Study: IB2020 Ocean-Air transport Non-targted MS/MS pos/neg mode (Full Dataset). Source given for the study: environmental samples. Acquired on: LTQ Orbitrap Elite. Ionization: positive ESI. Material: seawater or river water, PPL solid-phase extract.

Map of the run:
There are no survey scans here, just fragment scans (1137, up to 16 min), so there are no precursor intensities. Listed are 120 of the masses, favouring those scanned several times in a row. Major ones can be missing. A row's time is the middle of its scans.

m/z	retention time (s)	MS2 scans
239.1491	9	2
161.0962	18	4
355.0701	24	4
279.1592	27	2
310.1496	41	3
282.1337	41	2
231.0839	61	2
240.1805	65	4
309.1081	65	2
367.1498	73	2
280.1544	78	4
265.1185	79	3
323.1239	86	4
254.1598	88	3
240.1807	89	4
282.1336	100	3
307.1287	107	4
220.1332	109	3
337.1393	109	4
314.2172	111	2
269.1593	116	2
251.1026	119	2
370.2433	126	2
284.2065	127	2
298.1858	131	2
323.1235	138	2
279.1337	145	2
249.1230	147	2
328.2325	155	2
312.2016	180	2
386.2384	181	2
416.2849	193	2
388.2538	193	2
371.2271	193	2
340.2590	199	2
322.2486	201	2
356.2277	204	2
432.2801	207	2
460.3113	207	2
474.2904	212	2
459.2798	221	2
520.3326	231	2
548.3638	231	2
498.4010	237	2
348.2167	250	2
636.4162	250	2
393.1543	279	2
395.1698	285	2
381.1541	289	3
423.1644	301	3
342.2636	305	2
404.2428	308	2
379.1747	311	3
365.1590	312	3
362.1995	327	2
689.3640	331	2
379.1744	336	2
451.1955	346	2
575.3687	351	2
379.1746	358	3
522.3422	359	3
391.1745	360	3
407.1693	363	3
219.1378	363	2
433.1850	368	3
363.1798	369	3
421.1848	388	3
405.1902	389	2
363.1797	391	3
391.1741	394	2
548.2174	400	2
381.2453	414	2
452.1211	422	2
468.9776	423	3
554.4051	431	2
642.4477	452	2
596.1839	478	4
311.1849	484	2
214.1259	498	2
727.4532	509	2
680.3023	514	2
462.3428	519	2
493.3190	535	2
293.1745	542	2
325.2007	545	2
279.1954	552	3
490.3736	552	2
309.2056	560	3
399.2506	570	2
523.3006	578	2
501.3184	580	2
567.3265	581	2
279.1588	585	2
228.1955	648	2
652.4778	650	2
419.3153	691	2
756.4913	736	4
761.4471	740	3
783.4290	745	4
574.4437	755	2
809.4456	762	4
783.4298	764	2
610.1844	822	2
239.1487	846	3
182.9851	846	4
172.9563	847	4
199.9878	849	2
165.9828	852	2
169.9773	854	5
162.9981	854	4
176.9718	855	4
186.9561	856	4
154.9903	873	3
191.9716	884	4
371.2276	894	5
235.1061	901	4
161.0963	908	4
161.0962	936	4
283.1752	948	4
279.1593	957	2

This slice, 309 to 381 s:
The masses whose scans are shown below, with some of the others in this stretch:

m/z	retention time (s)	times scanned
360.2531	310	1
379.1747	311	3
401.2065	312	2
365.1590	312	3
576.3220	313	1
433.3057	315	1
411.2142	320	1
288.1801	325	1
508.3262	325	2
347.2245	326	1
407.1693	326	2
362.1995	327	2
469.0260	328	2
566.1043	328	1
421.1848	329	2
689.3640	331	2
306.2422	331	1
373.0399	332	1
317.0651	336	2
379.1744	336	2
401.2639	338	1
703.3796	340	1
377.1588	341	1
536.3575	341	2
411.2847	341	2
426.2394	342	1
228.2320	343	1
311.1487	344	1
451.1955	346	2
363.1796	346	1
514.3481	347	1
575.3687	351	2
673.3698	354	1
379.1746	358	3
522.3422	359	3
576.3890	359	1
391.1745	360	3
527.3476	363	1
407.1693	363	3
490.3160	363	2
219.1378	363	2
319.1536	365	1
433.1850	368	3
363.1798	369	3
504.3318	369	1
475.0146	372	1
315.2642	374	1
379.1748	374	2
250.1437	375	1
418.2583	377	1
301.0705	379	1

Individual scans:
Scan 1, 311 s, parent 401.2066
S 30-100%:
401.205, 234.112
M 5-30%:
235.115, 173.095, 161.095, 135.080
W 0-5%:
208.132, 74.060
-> Likely formula C22H28N2O5 ([M+H]+, ion C22H29N2O5+).
Structure candidates for C22H28N2O5 [M+H]+, most likely first: CC(Cc1ccc(OCC2CNC(=O)O2)cc1)NCC(O)COc1ccccc1 (in silico): 0.20; other: 0.80
Peaks: 74.060: C3H8NO+; 135.080: C9H11O+; 161.095: C11H13O+; 173.095: C12H13O+; 234.112: C13H16NO3+; 401.205: C22H29N2O5+ (precursor)

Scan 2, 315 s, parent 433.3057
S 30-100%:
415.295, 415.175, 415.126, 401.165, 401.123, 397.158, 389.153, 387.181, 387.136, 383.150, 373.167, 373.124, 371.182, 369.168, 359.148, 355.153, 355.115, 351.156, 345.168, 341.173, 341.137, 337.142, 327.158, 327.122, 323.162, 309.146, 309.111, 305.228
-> Ion formula C25H41N2O4+; adduct and structure open. A better scan would help confirm this.

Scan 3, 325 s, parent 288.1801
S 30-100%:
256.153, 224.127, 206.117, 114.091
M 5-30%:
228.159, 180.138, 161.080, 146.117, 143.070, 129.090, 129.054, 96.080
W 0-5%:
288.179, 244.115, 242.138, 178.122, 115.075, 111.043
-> Likely formula C14H25NO5 ([M+H]+, ion C14H26NO5+). Class: Fatty Acyls.
Structure candidates for C14H25NO5 [M+H]+, most likely first: COC(=O)CCCCCNC(=O)CCCCCC(=O)O (in silico): 0.10; COC(=O)CCCCCNC(=O)CCCCC(=O)OC (in silico): 0.05; other: 0.85
Peaks: 96.080: C6H10N+; 114.091: C6H12NO+; 129.054: C6H9O3+; 129.090: C7H13O2+; 143.070: C7H11O3+; 146.117: C7H16NO2+; 161.080: C7H13O4+; 180.138: C11H18NO+; 206.117: C12H16NO2+; 224.127: C12H18NO3+; 228.159: C12H22NO3+ loss of C2H4O2; 256.153: C13H22NO4+ loss of CH4O; 288.179: C14H26NO5+ (precursor)

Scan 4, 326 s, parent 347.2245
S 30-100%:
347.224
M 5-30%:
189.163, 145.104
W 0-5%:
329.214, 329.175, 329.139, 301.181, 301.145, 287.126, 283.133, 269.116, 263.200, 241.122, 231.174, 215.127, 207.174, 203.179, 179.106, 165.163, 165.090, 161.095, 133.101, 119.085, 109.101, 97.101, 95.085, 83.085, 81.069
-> Level 4: C18H34O4S | [M+H]+.
Peaks: 81.069: C6H9+; 83.085: C6H11+; 95.085: C7H11+; 97.101: C7H13+; 109.101: C8H13+; 119.085: C9H11+; 133.101: C10H13+; 145.104: C8H17S+; 161.095: C11H13O+; 165.090: C10H13O2+; 165.163: C12H21+; 179.106: C11H15O2+; 189.163: C14H21+; 203.179: C15H23+; 207.174: C14H23O+; 215.127: C11H19O4+; 231.174: C16H23O+; 263.200: C17H27O2+; 301.181: C16H29O3S+ loss of C2H6O; 347.224: C18H35O4S+ (precursor)

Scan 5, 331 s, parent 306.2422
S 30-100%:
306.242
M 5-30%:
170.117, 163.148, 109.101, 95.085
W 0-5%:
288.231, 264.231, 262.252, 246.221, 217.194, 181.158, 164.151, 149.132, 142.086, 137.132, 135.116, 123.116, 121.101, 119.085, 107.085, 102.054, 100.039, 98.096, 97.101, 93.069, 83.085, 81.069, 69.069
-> Ion formula C19H32NO2+; adduct and structure open.
Peaks: 69.069: C5H9+; 81.069: C6H9+; 83.085: C6H11+; 93.069: C7H9+; 95.085: C7H11+; 97.101: C7H13+; 98.096: C6H12N+; 100.039: C4H6NO2+; 102.054: C4H8NO2+; 107.085: C8H11+; 109.101: C8H13+; 119.085: C9H11+; 121.101: C9H13+; 123.116: C9H15+; 135.116: C10H15+; 137.132: C10H17+; 142.086: C7H12NO2+; 149.132: C11H17+; 163.148: C12H19+; 170.117: C9H16NO2+; 181.158: C12H21O+; 217.194: C16H25+ loss of C3H7NO2; 246.221: C17H28N+ loss of C2H4O2; 262.252: C18H32N+ loss of CO2; 264.231: C17H30NO+ loss of C2H2O; 288.231: C19H30NO+ loss of H2O; 306.242: C19H32NO2+ (precursor)

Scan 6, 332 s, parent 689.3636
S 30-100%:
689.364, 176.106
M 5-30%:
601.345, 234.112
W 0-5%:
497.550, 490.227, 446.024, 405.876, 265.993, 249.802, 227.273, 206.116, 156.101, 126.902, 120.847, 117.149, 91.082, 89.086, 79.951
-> Low-mass fragments fit 156.101 C8H14NO2+. Tentative formulas, best first: C36H53N2O11+ 0.09. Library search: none.

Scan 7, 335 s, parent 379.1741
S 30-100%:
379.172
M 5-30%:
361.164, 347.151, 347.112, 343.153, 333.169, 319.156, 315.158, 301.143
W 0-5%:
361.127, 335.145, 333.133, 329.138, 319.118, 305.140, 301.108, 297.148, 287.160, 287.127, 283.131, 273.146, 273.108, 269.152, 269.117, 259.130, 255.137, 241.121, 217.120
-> Likely formula C20H26O7 ([M+H]+, ion C20H27O7+).
Peaks: 217.120: C14H17O2+; 241.121: C16H17O2+; 255.137: C17H19O2+; 269.152: C18H21O2+; 283.131: C18H19O3+; 287.127: C17H19O4+ loss of C3H8O3; 301.143: C18H21O4+ loss of C2H6O3; 315.158: C19H23O4+ loss of CH2O2 + H2O; 329.138: C19H21O5+; 333.169: C19H25O5+ loss of CH2O2; 343.153: C20H23O5+ loss of 2 H2O; 361.164: C20H25O6+ loss of H2O; 379.172: C20H27O7+ (precursor)

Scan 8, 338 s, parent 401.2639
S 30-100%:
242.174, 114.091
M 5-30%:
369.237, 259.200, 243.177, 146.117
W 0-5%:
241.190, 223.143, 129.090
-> Likely formula C20H36N2O6 ([M+H]+, ion C20H37N2O6+). Class: Fatty Acyls.
Structure candidates for C20H36N2O6 [M+H]+, most likely first: COC(=O)CCCCCNC(=O)CCCCCNC(=O)CCCCC(=O)OC (in silico): 0.14; other: 0.86
Peaks: 114.091: C6H12NO+; 146.117: C7H16NO2+; 241.190: C13H25N2O2+; 242.174: C13H24NO3+; 259.200: C13H27N2O3+; 369.237: C19H33N2O5+ loss of CH4O

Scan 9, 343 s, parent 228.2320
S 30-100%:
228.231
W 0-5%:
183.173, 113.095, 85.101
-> Ion formula C14H30NO+; adduct and structure open.
Peaks: 85.101: C6H13+; 113.095: C7H13O+; 183.173: C12H23O+ loss of C2H7N; 228.231: C14H30NO+ (precursor)

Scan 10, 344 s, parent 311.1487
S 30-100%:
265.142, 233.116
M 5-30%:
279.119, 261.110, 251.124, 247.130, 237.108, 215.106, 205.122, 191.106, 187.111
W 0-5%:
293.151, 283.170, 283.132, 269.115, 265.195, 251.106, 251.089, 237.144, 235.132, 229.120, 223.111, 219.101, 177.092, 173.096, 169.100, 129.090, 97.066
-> Likely formula C16H22O6 ([M+H]+, ion C16H23O6+).
Peaks: 187.111: C13H15O+; 191.106: C12H15O2+; 205.122: C13H17O2+; 215.106: C14H15O2+; 229.120: C15H17O2+; 233.116: C14H17O3+ loss of C2H6O3; 261.110: C15H17O4+; 265.142: C15H21O4+ loss of CH2O2

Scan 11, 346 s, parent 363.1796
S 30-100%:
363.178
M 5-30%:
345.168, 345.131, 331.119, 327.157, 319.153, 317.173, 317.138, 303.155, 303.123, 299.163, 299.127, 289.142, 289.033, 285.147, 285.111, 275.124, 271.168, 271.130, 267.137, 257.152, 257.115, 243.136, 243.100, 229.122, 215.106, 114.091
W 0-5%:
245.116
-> Likely formula C20H26O6 ([M+H]+, ion C20H27O6+).
Peaks: 215.106: C14H15O2+; 229.122: C15H17O2+; 243.100: C15H15O3+; 243.136: C16H19O2+; 245.116: C15H17O3+; 257.115: C16H17O3+; 257.152: C17H21O2+; 267.137: C18H19O2+; 271.168: C18H23O2+ loss of C2H4O4; 285.111: C17H17O4+; 285.147: C18H21O3+ loss of C2H6O3; 289.142: C17H21O4+ loss of C3H6O2; 299.127: C18H19O4+; 299.163: C19H23O3+ loss of CH2O2 + H2O; 317.138: C18H21O5+ loss of C2H6O; 317.173: C19H25O4+ loss of CH2O2; 319.153: C18H23O5+ loss of C2H4O; 327.157: C20H23O4+ loss of 2 H2O; 345.168: C20H25O5+ loss of H2O; 363.178: C20H27O6+ (precursor)

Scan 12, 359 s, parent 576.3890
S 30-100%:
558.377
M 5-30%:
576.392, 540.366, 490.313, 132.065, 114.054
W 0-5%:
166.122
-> Best ion formula, uncertain: C33H54NO7+.
Peaks: 114.054: C5H8NO2+; 132.065: C5H10NO3+; 166.122: C10H16NO+; 490.313: C28H44NO6+ loss of C5H10O; 540.366: C33H50NO5+ loss of 2 H2O; 558.377: C33H52NO6+ loss of H2O; 576.392: C33H54NO7+ (precursor)

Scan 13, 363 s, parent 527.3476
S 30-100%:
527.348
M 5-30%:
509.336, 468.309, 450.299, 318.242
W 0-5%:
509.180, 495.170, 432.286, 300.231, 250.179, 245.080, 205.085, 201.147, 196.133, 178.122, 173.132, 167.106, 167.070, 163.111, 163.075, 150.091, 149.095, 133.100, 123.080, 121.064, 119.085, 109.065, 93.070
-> Ion formula C31H47N2O5+; adduct and structure open.
Peaks: 93.070: C7H9+; 109.065: C7H9O+; 119.085: C9H11+; 121.064: C8H9O+; 123.080: C8H11O+; 133.100: C10H13+; 149.095: C10H13O+; 150.091: C9H12NO+; 163.075: C10H11O2+; 163.111: C11H15O+; 167.070: C9H11O3+; 167.106: C10H15O2+; 173.132: C13H17+; 178.122: C11H16NO+; 196.133: C11H18NO2+; 201.147: C11H21O3+; 205.085: C12H13O3+; 245.080: C14H13O4+; 250.179: C15H24NO2+; 300.231: C20H30NO+; 318.242: C20H32NO2+; 432.286: C29H38NO2+; 450.299: C29H40NO3+ loss of C2H7NO2; 468.309: C29H42NO4+ loss of C2H5NO; 509.336: C31H45N2O4+ loss of H2O; 527.348: C31H47N2O5+ (precursor)

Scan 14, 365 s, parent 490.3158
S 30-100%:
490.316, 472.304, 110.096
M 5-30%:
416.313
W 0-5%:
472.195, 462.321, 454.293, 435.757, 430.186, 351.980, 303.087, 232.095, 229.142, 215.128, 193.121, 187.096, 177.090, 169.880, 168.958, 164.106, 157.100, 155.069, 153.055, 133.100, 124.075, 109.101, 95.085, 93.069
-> Ion formula C28H44NO6+; adduct and structure open.
Peaks: 110.096: C7H12N+; 124.075: C7H10NO+; 215.128: C11H19O4+; 229.142: C12H21O4+; 416.313: C26H42NO3+ loss of C2H2O3; 454.293: C28H40NO4+ loss of 2 H2O; 472.304: C28H42NO5+ loss of H2O; 490.316: C28H44NO6+ (precursor)

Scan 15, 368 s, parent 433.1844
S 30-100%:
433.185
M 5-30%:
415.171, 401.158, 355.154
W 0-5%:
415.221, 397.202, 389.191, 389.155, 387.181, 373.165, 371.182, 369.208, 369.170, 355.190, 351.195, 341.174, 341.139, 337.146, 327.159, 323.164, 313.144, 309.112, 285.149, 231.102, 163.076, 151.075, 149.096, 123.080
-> Ion formula C23H29O8+; adduct and structure open. A better scan would help confirm this.

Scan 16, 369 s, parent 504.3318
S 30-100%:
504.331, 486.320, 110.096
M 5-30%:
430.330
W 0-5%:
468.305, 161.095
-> Likely formula C29H45NO6 ([M+H]+, ion C29H46NO6+).
Peaks: 110.096: C7H12N+; 430.330: C27H44NO3+ loss of C2H2O3; 486.320: C29H44NO5+ loss of H2O; 504.331: C29H46NO6+ (precursor)

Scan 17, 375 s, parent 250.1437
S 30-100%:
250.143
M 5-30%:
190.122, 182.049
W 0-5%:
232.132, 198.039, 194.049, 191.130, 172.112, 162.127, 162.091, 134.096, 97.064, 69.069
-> Ion formula C14H20NO3+; adduct and structure open.
Peaks: 69.069: C5H9+; 97.064: C6H9O+; 134.096: C9H12N+; 162.091: C10H12NO+ loss of C4H8O2; 162.127: C11H16N+ loss of C3H4O3; 172.112: C12H14N+ loss of C2H6O3; 190.122: C12H16NO+ loss of C2H4O2; 232.132: C14H18NO2+ loss of H2O; 250.143: C14H20NO3+ (precursor)

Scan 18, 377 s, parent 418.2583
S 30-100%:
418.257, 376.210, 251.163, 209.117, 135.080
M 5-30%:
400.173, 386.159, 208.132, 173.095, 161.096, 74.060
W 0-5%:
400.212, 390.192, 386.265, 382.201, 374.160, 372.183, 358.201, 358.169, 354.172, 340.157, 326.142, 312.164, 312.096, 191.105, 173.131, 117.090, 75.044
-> Likely formula C24H35NO5 ([M+H]+, ion C24H36NO5+).
Structure candidates for C24H35NO5 [M+H]+, most likely first: CC(C)OCC(O)COc1ccc(C(C)(C)c2ccc(OCC(O)CN)cc2)cc1 (in silico): 0.14; other: 0.86
Peaks: 74.060: C3H8NO+; 117.090: C6H13O2+; 135.080: C9H11O+; 161.096: C11H13O+; 173.095: C12H13O+; 208.132: C12H18NO2+; 209.117: C12H17O3+; 251.163: C15H23O3+; 376.210: C21H30NO5+ loss of C3H6; 418.257: C24H36NO5+ (precursor)

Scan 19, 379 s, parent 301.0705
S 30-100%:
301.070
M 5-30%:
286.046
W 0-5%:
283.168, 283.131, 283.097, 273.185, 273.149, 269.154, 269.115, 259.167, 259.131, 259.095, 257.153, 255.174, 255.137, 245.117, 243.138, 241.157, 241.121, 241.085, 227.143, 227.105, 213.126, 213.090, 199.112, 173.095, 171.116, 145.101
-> Ion formula C16H13O6+; adduct and structure open. Class: Flavonoids.
Peaks: 213.090: C14H13O2+ loss of C2O4; 286.046: C15H10O6+•; 301.070: C16H13O6+ (precursor)

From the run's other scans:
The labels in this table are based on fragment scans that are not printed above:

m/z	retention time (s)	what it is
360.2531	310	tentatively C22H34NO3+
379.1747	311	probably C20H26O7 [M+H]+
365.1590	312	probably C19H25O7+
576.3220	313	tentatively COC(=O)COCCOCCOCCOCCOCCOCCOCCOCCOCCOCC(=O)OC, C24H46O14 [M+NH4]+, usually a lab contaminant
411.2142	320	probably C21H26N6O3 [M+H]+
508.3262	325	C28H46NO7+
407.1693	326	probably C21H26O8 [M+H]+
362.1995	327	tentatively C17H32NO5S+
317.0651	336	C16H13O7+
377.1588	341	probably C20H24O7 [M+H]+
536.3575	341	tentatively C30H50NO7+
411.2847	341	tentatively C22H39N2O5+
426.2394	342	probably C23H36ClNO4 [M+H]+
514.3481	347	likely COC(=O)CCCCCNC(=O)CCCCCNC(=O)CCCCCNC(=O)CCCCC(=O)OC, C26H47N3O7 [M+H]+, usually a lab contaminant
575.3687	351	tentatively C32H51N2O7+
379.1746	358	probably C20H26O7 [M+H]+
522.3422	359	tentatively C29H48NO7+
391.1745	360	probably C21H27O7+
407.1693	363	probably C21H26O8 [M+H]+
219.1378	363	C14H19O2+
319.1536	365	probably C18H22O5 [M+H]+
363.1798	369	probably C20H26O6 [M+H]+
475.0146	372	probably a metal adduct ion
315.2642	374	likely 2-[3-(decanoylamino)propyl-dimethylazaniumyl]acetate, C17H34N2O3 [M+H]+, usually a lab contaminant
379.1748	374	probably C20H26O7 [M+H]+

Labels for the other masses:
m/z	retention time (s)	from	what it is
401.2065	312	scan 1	probably C22H28N2O5 [M+H]+
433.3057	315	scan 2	probably C25H41N2O4+
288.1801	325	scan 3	probably C14H25NO5 [M+H]+
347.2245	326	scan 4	probably C18H34O4S [M+H]+
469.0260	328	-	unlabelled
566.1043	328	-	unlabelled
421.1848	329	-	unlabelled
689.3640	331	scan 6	unlabelled
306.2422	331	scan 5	C19H32NO2+
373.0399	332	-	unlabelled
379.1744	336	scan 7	probably C20H26O7 [M+H]+
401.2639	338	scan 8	probably C20H36N2O6 [M+H]+
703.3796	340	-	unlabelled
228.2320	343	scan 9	C14H30NO+
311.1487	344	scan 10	probably C16H22O6 [M+H]+
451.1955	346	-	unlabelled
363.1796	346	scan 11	probably C20H26O6 [M+H]+
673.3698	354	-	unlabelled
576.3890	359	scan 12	tentatively C33H54NO7+
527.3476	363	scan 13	C31H47N2O5+
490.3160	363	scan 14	C28H44NO6+
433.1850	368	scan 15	probably C23H29O8+
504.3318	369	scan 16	probably C29H45NO6 [M+H]+
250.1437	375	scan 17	C14H20NO3+
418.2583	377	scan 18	probably C24H35NO5 [M+H]+
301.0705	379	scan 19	C16H13O6+